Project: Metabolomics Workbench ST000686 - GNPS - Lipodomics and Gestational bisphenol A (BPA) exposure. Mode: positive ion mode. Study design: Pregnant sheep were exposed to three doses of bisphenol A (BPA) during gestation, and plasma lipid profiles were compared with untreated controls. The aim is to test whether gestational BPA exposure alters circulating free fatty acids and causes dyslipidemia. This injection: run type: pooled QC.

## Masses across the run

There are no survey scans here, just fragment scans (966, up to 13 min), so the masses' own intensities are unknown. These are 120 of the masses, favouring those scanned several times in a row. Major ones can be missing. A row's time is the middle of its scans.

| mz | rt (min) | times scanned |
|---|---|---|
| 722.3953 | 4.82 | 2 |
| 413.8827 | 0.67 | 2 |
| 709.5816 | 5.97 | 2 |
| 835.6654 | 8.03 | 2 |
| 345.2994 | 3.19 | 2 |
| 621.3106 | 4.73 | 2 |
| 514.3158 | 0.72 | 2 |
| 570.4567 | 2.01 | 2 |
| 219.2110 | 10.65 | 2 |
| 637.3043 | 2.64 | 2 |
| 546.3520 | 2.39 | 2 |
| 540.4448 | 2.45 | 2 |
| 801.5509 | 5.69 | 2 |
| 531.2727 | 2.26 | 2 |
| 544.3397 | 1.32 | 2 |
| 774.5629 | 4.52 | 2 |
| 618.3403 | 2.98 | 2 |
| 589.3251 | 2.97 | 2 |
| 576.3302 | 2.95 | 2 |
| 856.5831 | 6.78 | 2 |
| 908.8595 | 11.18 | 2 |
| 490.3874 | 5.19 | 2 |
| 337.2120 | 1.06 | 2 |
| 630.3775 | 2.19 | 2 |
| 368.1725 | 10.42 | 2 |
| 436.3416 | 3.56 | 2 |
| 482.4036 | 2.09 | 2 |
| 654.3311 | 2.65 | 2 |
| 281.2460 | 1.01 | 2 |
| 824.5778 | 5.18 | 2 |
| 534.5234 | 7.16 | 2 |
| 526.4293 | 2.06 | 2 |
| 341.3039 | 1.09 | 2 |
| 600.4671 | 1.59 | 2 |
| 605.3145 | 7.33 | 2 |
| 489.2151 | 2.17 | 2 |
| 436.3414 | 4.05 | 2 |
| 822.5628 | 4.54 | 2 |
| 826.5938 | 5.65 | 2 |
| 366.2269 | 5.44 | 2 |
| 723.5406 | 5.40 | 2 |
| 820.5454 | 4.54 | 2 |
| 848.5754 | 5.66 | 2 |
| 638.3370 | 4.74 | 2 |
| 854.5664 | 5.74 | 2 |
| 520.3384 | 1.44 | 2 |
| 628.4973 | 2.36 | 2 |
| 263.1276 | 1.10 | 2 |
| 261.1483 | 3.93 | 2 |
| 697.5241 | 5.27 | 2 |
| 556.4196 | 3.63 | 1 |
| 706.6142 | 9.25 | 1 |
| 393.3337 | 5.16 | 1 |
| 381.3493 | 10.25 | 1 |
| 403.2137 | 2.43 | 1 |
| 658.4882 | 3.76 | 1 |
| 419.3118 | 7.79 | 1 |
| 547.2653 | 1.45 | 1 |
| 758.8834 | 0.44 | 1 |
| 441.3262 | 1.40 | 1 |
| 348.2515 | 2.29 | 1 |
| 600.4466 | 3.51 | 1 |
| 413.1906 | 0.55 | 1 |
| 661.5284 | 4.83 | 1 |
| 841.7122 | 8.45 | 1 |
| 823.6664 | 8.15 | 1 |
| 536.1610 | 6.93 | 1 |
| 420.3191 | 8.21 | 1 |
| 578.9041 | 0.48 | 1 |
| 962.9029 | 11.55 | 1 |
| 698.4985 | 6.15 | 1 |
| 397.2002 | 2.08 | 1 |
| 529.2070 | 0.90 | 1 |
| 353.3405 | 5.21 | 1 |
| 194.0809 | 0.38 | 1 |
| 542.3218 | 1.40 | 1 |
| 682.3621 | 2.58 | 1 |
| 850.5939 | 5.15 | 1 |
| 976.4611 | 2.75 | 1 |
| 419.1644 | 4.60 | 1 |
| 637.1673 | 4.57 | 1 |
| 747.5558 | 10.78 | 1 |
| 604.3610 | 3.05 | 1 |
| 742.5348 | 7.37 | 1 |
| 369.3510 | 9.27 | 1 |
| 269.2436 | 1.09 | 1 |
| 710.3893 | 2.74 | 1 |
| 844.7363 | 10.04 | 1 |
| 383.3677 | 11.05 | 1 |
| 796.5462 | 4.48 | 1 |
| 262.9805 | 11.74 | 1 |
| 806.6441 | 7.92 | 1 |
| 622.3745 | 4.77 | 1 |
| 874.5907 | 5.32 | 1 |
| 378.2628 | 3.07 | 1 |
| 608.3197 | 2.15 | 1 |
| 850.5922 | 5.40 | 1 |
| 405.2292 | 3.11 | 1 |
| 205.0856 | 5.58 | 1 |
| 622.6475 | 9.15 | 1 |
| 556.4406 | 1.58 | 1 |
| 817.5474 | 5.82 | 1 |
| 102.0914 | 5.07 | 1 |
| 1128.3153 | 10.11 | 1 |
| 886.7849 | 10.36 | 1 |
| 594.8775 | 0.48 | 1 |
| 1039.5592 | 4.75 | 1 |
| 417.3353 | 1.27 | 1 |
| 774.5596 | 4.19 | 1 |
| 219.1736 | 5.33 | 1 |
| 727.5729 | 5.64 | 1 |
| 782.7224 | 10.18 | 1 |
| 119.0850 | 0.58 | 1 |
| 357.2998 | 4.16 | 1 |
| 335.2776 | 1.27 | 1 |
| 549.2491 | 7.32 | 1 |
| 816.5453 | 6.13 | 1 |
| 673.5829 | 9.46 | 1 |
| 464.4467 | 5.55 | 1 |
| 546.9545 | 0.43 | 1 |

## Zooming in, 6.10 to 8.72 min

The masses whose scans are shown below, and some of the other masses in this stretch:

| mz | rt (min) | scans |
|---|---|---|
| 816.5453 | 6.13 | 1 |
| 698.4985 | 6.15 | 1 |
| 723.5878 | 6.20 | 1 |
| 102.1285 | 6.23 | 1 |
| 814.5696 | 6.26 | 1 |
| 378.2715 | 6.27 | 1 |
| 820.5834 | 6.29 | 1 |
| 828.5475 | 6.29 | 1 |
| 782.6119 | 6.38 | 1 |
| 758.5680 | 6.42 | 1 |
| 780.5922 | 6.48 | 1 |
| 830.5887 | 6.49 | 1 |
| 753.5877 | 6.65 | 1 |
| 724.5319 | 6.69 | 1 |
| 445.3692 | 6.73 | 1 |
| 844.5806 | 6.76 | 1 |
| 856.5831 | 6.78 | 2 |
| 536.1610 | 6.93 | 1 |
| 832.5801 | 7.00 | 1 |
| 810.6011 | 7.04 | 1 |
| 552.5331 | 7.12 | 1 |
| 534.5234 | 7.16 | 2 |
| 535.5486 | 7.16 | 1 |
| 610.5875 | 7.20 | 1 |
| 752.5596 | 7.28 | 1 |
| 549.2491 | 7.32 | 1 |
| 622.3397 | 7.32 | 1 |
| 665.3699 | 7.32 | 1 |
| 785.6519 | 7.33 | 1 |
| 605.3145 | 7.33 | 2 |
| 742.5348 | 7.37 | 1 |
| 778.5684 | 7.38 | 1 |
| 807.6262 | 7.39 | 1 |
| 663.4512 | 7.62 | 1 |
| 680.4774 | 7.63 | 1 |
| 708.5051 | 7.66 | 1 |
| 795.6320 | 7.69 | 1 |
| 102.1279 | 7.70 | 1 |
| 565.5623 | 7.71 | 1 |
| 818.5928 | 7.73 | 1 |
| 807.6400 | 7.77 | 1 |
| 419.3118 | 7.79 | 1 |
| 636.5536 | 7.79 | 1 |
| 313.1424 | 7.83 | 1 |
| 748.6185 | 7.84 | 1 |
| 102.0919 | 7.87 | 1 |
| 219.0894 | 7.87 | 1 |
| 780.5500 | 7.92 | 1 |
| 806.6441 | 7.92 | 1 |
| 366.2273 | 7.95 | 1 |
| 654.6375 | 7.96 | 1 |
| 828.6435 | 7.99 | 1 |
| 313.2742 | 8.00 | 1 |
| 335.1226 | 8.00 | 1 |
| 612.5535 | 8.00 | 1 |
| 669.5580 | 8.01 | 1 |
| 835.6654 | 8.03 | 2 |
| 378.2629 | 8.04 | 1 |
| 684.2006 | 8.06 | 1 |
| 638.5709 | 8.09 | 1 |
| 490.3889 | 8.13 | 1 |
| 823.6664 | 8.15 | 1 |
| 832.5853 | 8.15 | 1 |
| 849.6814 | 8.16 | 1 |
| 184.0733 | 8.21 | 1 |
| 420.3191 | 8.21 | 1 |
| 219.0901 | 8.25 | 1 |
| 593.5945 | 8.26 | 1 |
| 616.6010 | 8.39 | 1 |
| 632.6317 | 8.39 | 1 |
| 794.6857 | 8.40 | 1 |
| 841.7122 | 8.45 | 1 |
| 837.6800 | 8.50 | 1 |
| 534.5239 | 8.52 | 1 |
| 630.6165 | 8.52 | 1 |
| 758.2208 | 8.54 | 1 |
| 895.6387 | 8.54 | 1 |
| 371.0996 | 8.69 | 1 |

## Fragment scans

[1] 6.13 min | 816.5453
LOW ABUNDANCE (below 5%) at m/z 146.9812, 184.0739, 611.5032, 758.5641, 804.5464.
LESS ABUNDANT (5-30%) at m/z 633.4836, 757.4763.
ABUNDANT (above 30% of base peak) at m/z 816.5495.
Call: Ion C45H80NNaO8P+, likely [M+Na]+ of C45H80NO8P; structure open. Class: Glycerophospholipids.
Fragment ions: 816.5495: C45H80NNaO8P+ precursor; 757.4763: C42H71NaO8P+ (C3H9N lost); 146.9812: C2H5NaO4P+

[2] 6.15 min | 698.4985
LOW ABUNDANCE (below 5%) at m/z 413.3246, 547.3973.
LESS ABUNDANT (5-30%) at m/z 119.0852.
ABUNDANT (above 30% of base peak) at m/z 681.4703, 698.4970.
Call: Ion formula probably C42H68NO7+.
Fragment ions: 698.4970: C42H68NO7+ precursor; 681.4703: C42H65O7+ (NH3 lost); 547.3973: C33H55O6+; 119.0852: C9H11+
Candidates for C42H64O7 [M+NH4]+, with the chance of each: CCCCCCCCCCCCCCCCCC(=O)OCC(O)C1OC(c2ccc(C)c(C)c2)OC2COC(c3ccc(C)c(C)c3)OC21: 0.14; something else: 0.86

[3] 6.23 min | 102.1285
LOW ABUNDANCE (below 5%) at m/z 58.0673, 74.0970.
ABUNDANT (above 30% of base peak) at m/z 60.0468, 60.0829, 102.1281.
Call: Ion formula probably C6H16N+.

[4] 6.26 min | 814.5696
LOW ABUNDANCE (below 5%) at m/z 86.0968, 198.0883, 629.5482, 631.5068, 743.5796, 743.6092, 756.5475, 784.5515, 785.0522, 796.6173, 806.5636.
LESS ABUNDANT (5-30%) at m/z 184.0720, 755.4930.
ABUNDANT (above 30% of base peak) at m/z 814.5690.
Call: Ion C46H82NNaO7P+, likely [M+Na]+ of C46H82NO7P; structure open.
Fragment ions: 814.5690: C46H82NNaO7P+ precursor; 784.5515: C45H80NNaO6P+ (CH2O lost); 755.4930: C43H73NaO7P+ (C3H9N lost); 86.0968: C5H12N+

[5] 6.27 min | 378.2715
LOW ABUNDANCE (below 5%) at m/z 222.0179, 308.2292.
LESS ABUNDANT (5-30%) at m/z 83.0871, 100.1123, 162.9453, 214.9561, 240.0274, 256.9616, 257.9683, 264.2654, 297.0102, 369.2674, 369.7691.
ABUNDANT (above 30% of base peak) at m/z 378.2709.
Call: By mass alone: 100.1123 C6H14N+. No confident formula. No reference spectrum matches.

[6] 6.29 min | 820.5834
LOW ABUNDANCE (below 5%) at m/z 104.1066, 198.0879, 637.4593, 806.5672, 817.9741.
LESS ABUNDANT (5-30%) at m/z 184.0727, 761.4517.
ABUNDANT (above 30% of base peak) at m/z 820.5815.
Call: Ion formula probably C47H83NO8P+.
Fragment ions: 820.5815: C47H83NO8P+ precursor; 806.5672: C46H81NO8P+ (CH2 lost); 198.0879: C6H17NO4P+; 184.0727: C5H15NO4P+

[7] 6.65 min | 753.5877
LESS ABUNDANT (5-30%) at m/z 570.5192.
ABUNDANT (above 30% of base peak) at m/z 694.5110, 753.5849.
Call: Likely the lipid SM 36:1;O2 (C41H83N2O6P, [M+Na]+).
Fragment ions: 753.5849: C41H83N2NaO6P+ precursor; 694.5110: C38H74NNaO6P+ (C3H9N lost)

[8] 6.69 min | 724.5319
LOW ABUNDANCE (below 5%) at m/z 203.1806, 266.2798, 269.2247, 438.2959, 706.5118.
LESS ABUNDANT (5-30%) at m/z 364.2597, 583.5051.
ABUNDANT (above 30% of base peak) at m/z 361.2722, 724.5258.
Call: Tentatively the lipid PE O-36:5 (C41H74NO7P, [M+H]+).
Fragment ions: 724.5258: C41H75NO7P+ precursor; 706.5118: C41H73NO6P+ (H2O lost); 583.5051: C39H67O3+; 361.2722: C23H37O3+; 269.2247: C20H29+; 203.1806: C15H23+

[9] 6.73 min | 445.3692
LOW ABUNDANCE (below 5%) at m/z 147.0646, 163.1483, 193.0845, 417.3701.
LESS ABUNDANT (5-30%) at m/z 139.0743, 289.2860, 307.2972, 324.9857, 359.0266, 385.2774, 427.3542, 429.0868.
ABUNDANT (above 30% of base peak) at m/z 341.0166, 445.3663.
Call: Likely siloxane background ion.

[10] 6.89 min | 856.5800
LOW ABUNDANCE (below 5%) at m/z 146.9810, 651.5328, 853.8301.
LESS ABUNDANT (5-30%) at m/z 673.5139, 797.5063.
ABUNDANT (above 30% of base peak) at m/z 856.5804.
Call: Ion C48H84NNaO8P+, likely [M+Na]+ of C48H84NO8P; structure open. Class: Glycerophospholipids.
Fragment ions: 856.5804: C48H84NNaO8P+ precursor; 797.5063: C45H75NaO8P+ (C3H9N lost)

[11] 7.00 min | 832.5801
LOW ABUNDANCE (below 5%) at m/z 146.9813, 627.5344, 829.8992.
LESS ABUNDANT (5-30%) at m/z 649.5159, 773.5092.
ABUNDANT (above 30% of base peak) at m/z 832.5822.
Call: Ion C46H84NNaO8P+, likely [M+Na]+ of C46H84NO8P; structure open.
Fragment ions: 832.5822: C46H84NNaO8P+ precursor; 773.5092: C43H75NaO8P+ (C3H9N lost); 146.9813: C2H5NaO4P+

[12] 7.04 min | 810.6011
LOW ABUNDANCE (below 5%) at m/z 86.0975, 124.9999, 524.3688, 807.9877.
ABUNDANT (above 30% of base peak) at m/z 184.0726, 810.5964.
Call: Appears at about the same time as scan 11, and together they fit one molecule, C46H84NO8P, as [M+Na]+ there and [M+H]+ here. Lipid: PC 38:4 (C46H84NO8P, [M+H]+). Only the total of carbons and double bonds is known.
Fragment ions: 810.5964: C46H85NO8P+ precursor; 524.3688: C26H55NO7P+; 184.0726: C5H15NO4P+; 124.9999: C2H6O4P+

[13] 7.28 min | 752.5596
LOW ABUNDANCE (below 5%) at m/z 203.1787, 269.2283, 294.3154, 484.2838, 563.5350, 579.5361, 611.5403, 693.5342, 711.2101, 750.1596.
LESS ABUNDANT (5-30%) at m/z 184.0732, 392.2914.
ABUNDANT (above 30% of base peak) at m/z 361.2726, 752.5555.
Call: Ion formula C43H79NO7P+; adduct and structure open.
Fragment ions: 752.5555: C43H79NO7P+ precursor; 611.5403: C41H71O3+; 579.5361: C37H71O4+; 484.2838: C25H43NO6P+; 361.2726: C23H37O3+; 294.3154: C20H40N+; 269.2283: C20H29+; 203.1787: C15H23+

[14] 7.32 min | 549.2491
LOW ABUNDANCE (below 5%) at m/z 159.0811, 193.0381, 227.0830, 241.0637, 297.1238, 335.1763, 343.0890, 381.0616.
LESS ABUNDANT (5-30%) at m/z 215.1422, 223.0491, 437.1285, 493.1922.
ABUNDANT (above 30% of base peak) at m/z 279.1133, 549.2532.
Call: Ion C29H43O6P2+, likely [M+H]+ of C29H42O6P2; structure open.
Fragment ions: 549.2532: C29H43O6P2+ precursor; 493.1922: C25H35O6P2+ (C4H8 lost); 437.1285: C21H27O6P2+; 381.0616: C17H19O6P2+; 215.1422: C15H19O+; 193.0381: C3H15O5P2+; 159.0811: C11H11O+
Candidates for C29H42O6P2 [M+H]+, with the chance of each: CC(C)(C)c1ccc(OP2OCC3(CO2)COP(Oc2ccc(C(C)(C)C)cc2C(C)(C)C)OC3)cc1: 0.43; CC(C)(C)c1ccc(OP2OCC3(COP(Oc4ccccc4C(C)(C)C)OC3)CO2)c(C(C)(C)C)c1: 0.32; something else: 0.25

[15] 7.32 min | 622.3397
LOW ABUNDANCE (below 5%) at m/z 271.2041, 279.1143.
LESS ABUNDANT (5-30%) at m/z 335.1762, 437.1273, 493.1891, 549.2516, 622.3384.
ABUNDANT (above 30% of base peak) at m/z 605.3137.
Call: Likely Bis (2,4-di-tert-butylphenyl) pentaerythritol diphosphite, CC(C)(C)c1ccc(OP2OCC3(CO2)COP(Oc2ccc(C(C)(C)C)cc2C(C)(C)C)OC3)c(C(C)(C)C)c1 (C33H50O6P2, [M+NH4]+).
Fragment ions: 622.3384: C33H54NO6P2+ precursor; 605.3137: C33H51O6P2+ (NH3 lost); 549.2516: C29H43O6P2+ (C4H11N lost); 493.1891: C25H35O6P2+; 437.1273: C21H27O6P2+; 271.2041: C19H27O+
Candidates for C33H50O6P2 [M+NH4]+, with the chance of each: Bis (2,4-di-tert-butylphenyl) pentaerythritol diphosphite, CC(C)(C)c1ccc(OP2OCC3(CO2)COP(Oc2ccc(C(C)(C)C)cc2C(C)(C)C)OC3)c(C(C)(C)C)c1: 0.71; something else: 0.29

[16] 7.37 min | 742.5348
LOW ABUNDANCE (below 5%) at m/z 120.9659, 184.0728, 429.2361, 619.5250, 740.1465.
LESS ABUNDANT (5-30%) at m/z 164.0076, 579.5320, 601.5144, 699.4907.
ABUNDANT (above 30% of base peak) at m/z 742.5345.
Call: Ion formula probably C39H78NNaO8P+.
Fragment ions: 742.5345: C39H78NNaO8P+ precursor; 699.4907: C37H73NaO8P+ (C2H5N lost); 619.5250: C37H72NaO5+; 601.5144: C37H70NaO4+; 429.2361: C20H39NaO6P+; 164.0076: C2H8NNaO4P+

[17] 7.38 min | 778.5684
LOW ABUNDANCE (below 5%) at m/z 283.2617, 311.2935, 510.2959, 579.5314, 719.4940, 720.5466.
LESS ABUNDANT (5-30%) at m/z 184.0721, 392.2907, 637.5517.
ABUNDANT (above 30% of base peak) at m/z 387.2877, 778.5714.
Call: Ion formula C45H81NO7P+; adduct and structure open. Class: Glycerophospholipids.
Fragment ions: 778.5714: C45H81NO7P+ precursor; 579.5314: C37H71O4+; 387.2877: C25H39O3+; 311.2935: C20H39O2+; 283.2617: C18H35O2+; 184.0721: C5H15NO4P+

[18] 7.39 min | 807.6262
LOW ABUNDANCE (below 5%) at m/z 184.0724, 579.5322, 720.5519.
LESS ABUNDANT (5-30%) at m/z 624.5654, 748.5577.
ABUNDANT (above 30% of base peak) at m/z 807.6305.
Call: Tentatively the lipid SM 40:2;O2 (C45H89N2O6P, [M+Na]+). A better scan would help confirm this.
Fragment ions: 807.6305: C45H89N2NaO6P+ precursor; 748.5577: C42H80NNaO6P+ (C3H9N lost)

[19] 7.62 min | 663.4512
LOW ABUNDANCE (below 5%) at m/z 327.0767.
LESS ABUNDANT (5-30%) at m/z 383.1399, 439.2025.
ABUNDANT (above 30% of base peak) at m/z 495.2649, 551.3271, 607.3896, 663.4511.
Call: Tris(2,4-di-tert-butylphenyl)phosphate, C42H63O4P, [M+H]+, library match (level 2). SMILES CC(C)(C)c1ccc(OP(=O)(Oc2ccc(C(C)(C)C)cc2C(C)(C)C)Oc2ccc(C(C)(C)C)cc2C(C)(C)C)c(C(C)(C)C)c1.
Fragment ions: 663.4511: C42H64O4P+ precursor; 607.3896: C38H56O4P+ (C4H8 lost); 551.3271: C34H48O4P+; 495.2649: C30H40O4P+; 439.2025: C26H32O4P+; 383.1399: C22H24O4P+

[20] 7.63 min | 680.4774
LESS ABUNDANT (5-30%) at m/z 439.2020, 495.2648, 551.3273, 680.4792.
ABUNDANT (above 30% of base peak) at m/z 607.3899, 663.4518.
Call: Appears at about the same time as scan 19, and together they fit one molecule, C42H63O4P, as [M+H]+ there and [M+NH4]+ here. Likely Tris(2,4-di-tert-butylphenyl)phosphate, CC(C)(C)c1ccc(OP(=O)(Oc2ccc(C(C)(C)C)cc2C(C)(C)C)Oc2ccc(C(C)(C)C)cc2C(C)(C)C)c(C(C)(C)C)c1 (C42H63O4P, [M+NH4]+). Class: Organic phosphoric acids and derivatives.
Fragment ions: 680.4792: C42H67NO4P+ precursor; 663.4518: C42H64O4P+ (NH3 lost); 607.3899: C38H56O4P+ (C4H11N lost); 551.3273: C34H48O4P+; 495.2648: C30H40O4P+; 439.2020: C26H32O4P+
Candidates for C42H63O4P [M+NH4]+, with the chance of each: Tris(2,4-di-tert-butylphenyl)phosphate, CC(C)(C)c1ccc(OP(=O)(Oc2ccc(C(C)(C)C)cc2C(C)(C)C)Oc2ccc(C(C)(C)C)cc2C(C)(C)C)c(C(C)(C)C)c1: 0.73; tris(3,5-ditert-butylphenyl) phosphate, CC(C)(C)c1cc(OP(=O)(Oc2cc(C(C)(C)C)cc(C(C)(C)C)c2)Oc2cc(C(C)(C)C)cc(C(C)(C)C)c2)cc(C(C)(C)C)c1: 0.04; something else: 0.23

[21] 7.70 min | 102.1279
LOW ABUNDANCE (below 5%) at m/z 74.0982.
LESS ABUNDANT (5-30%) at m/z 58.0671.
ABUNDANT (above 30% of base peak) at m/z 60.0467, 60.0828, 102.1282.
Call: Ion formula probably C6H16N+.

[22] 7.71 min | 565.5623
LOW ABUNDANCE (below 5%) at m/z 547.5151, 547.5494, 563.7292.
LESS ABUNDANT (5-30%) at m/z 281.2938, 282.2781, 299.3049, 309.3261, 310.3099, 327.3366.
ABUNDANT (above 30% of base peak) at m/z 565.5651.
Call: Likely N-[2-(hexadecanoylamino)ethyl]octadecanamide, CCCCCCCCCCCCCCCCCC(=O)NCCNC(=O)CCCCCCCCCCCCCCC or a close isomer (C36H72N2O2, [M+H]+).
Fragment ions: 565.5651: C36H73N2O2+ precursor; 547.5494: C36H71N2O+ (H2O lost); 327.3366: C20H43N2O+; 310.3099: C20H40NO+; 309.3261: C20H41N2+; 299.3049: C18H39N2O+; 282.2781: C18H36NO+; 281.2938: C18H37N2+

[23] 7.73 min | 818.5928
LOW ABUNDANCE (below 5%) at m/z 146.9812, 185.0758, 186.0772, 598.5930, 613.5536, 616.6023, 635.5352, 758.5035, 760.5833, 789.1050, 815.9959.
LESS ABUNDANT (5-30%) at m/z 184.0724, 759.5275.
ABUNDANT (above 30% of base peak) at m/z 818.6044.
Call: Ion C46H86NNaO7P+, likely [M+Na]+ of C46H86NO7P; structure open.
Fragment ions: 818.6044: C46H86NNaO7P+ precursor; 759.5275: C43H77NaO7P+ (C3H9N lost); 146.9812: C2H5NaO4P+

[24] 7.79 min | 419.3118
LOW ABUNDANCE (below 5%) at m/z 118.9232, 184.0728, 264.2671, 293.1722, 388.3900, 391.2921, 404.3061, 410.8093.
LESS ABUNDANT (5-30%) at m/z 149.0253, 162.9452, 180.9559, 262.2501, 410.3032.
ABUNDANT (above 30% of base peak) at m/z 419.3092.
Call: Ion formula probably C26H43O4+. A better scan would help confirm this.

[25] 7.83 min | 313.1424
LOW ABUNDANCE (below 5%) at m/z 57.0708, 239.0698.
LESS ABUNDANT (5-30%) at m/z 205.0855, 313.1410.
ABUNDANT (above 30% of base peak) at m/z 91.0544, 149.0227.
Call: Likely Benzyl butyl phthalate, CCCCOC(=O)c1ccccc1C(=O)OCc1ccccc1 or a close isomer (C19H20O4, [M+H]+).
Fragment ions: 313.1410: C19H21O4+ precursor; 205.0855: C12H13O3+; 149.0227: C8H5O3+; 91.0544: C7H7+
Candidates for C19H20O4 [M+H]+, with the chance of each: Benzyl butyl phthalate, CCCCOC(=O)c1ccccc1C(=O)OCc1ccccc1: 0.45; something else: 0.55

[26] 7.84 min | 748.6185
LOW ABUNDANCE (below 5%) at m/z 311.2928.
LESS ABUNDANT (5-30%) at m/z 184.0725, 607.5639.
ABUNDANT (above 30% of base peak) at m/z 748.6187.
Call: [M+H]+ of PC O-34:0, C42H86NO7P (rule-based lipid annotation).
Fragment ions: 748.6187: C42H87NO7P+ precursor; 607.5639: C39H75O4+; 311.2928: C20H39O2+; 184.0725: C5H15NO4P+

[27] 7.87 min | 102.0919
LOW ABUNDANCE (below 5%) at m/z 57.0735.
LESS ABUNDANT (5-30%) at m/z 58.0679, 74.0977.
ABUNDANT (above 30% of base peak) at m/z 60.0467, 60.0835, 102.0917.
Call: Ion formula probably C5H12NO+.

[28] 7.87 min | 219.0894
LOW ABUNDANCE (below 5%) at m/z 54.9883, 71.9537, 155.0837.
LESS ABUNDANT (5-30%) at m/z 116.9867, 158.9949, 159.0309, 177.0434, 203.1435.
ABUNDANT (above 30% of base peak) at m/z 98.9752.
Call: Likely metal adduct ion.

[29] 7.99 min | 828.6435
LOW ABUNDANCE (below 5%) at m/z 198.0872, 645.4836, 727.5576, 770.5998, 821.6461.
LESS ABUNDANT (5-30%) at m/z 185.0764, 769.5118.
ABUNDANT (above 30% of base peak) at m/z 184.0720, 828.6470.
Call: Ion formula C47H91NO8P+; adduct and structure open.
Fragment ions: 828.6470: C47H91NO8P+ precursor; 645.4836: C36H70O7P+; 184.0720: C5H15NO4P+

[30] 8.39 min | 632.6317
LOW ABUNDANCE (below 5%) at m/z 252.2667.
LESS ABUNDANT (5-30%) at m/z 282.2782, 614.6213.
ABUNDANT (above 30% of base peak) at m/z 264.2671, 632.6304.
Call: Ion formula C42H82NO2+; adduct and structure open.
Fragment ions: 632.6304: C42H82NO2+ precursor; 614.6213: C42H80NO+ (H2O lost); 282.2782: C18H36NO+; 264.2671: C18H34N+; 252.2667: C17H34N+

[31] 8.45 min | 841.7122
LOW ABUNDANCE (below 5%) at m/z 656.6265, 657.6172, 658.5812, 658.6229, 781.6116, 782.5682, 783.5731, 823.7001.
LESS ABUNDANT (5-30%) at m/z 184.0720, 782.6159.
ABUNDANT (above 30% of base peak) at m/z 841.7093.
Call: Level 3: SM 44:2;O2 | C49H97N2O6P | [M+H]+.
Fragment ions: 841.7093: C49H98N2O6P+ precursor; 823.7001: C49H96N2O5P+ (H2O lost); 184.0720: C5H15NO4P+

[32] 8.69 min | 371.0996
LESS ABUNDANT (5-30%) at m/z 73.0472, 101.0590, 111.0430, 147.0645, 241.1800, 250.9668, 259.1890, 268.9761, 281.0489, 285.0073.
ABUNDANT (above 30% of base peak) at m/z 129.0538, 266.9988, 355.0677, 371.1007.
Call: No confident formula. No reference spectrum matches.

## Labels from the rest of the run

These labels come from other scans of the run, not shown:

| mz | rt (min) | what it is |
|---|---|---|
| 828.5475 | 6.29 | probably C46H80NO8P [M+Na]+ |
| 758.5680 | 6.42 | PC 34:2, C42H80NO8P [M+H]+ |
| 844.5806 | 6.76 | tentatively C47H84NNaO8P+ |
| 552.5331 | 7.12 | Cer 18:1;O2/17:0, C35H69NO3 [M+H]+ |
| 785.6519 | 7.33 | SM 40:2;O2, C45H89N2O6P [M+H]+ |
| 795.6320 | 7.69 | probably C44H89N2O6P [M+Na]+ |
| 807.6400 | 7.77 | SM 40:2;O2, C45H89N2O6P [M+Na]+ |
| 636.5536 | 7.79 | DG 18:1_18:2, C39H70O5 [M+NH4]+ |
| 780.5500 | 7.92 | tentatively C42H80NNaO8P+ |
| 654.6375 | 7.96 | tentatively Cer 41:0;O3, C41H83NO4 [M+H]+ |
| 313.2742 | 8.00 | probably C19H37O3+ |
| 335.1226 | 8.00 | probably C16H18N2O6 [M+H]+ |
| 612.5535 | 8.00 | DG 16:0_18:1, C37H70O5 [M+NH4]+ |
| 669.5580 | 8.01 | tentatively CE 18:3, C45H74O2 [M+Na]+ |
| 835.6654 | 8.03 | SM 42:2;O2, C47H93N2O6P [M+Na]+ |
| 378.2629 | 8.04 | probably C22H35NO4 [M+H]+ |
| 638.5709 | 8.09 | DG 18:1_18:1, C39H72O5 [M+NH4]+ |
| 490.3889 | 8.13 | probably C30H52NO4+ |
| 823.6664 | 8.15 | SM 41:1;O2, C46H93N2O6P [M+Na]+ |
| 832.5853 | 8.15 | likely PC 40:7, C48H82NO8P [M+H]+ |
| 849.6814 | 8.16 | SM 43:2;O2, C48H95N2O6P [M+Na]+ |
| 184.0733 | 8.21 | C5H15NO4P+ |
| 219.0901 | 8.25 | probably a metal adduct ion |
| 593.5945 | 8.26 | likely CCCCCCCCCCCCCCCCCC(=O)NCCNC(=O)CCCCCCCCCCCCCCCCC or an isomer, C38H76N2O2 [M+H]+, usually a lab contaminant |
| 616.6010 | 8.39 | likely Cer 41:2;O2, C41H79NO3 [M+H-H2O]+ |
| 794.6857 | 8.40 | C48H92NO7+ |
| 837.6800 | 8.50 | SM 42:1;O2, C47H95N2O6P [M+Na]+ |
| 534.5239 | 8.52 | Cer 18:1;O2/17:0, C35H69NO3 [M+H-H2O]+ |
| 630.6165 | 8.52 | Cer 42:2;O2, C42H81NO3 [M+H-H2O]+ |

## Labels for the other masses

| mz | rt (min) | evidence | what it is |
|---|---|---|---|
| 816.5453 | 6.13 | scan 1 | probably C45H80NO8P [M+Na]+ |
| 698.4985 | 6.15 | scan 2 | tentatively C42H68NO7+ |
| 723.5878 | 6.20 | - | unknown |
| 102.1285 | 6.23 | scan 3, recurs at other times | tentatively C6H16N+ (perhaps background, or a peak's tail) |
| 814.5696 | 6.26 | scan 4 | probably C46H82NO7P [M+Na]+ |
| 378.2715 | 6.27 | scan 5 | unknown |
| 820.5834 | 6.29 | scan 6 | tentatively C47H83NO8P+ |
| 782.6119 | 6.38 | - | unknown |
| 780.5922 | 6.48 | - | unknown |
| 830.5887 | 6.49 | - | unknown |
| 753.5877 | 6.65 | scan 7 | likely SM 36:1;O2, C41H83N2O6P [M+Na]+ |
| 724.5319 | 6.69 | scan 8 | tentatively PE O-36:5, C41H74NO7P [M+H]+ |
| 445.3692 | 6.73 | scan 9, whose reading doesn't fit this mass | unknown |
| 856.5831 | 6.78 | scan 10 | probably C48H84NO8P [M+Na]+ |
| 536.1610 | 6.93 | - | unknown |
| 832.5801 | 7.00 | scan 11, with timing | probably [M+Na]+ of the molecule that gives 810.6011 (PC 38:4) |
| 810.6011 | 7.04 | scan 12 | PC 38:4, C46H84NO8P [M+H]+ |
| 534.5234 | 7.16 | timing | probably [M+H-H2O]+ of the molecule that gives 552.5331 (Cer 18:1;O2/17:0) |
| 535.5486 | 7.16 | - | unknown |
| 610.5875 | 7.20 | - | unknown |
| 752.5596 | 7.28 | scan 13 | C43H79NO7P+ |
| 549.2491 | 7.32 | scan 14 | probably C29H42O6P2 [M+H]+ |
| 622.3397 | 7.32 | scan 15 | likely Bis (2,4-di-tert-butylphenyl) pentaerythritol diphosphite, C33H50O6P2 [M+NH4]+, usually a lab contaminant |
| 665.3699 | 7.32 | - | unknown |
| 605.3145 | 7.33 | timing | probably [M+H]+ of the molecule that gives 622.3397 (C33H50O6P2), usually a lab contaminant |
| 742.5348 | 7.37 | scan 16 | tentatively C39H78NNaO8P+ |
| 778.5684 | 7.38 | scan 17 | C45H81NO7P+ |
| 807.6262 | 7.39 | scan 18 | tentatively SM 40:2;O2, C45H89N2O6P [M+Na]+ |
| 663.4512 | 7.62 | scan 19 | putatively Tris(2,4-di-tert-butylphenyl)phosphate, C42H63O4P [M+H]+, usually a lab contaminant |
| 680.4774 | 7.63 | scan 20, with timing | probably [M+NH4]+ of the molecule that gives 663.4512 (putatively Tris(2,4-di-tert-butylphenyl)phosphate), usually a lab contaminant |
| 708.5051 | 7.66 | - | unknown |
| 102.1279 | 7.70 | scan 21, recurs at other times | tentatively C6H16N+ (perhaps background, or a peak's tail) |
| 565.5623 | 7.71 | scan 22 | likely N-[2-(hexadecanoylamino)ethyl]octadecanamide or an isomer, C36H72N2O2 [M+H]+, usually a lab contaminant |
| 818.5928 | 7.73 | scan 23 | probably C46H86NO7P [M+Na]+ |
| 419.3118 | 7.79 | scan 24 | tentatively C26H43O4+ |
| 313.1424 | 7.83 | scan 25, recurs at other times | likely Benzyl butyl phthalate or an isomer, C19H20O4 [M+H]+, usually a lab contaminant (perhaps background, or a peak's tail) |
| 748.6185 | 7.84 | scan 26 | PC O-34:0, C42H86NO7P [M+H]+ |
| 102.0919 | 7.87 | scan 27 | tentatively C5H12NO+ |
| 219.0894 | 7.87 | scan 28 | probably a metal adduct ion |
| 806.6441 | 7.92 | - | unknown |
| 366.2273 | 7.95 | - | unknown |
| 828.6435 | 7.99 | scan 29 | C47H91NO8P+ |
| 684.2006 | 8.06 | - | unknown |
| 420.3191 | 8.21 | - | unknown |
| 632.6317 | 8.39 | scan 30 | C42H82NO2+ |
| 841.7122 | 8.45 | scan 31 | SM 44:2;O2, C49H97N2O6P [M+H]+ |
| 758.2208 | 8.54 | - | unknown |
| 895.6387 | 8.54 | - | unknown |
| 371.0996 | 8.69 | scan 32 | unknown |

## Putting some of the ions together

- At 7.04 min, 2 masses probably come from one molecule, PC 38:4 (C46H84NO8P): 810.6011 [M+H]+ and 832.5801 [M+Na]+.
- At 7.12 min, 2 masses probably come from one molecule, Cer 18:1;O2/17:0 (C35H69NO3): 552.5331 [M+H]+ and 534.5234 [M+H-H2O]+.
- At 7.32 min, 2 masses probably come from one molecule, likely Bis (2,4-di-tert-butylphenyl) pentaerythritol diphosphite (C33H50O6P2), usually a lab contaminant: 622.3397 [M+NH4]+ and 605.3145 [M+H]+.
- At 7.62 min, 2 masses probably come from one molecule, putatively Tris(2,4-di-tert-butylphenyl)phosphate (C42H63O4P), usually a lab contaminant: 663.4512 [M+H]+ and 680.4774 [M+NH4]+.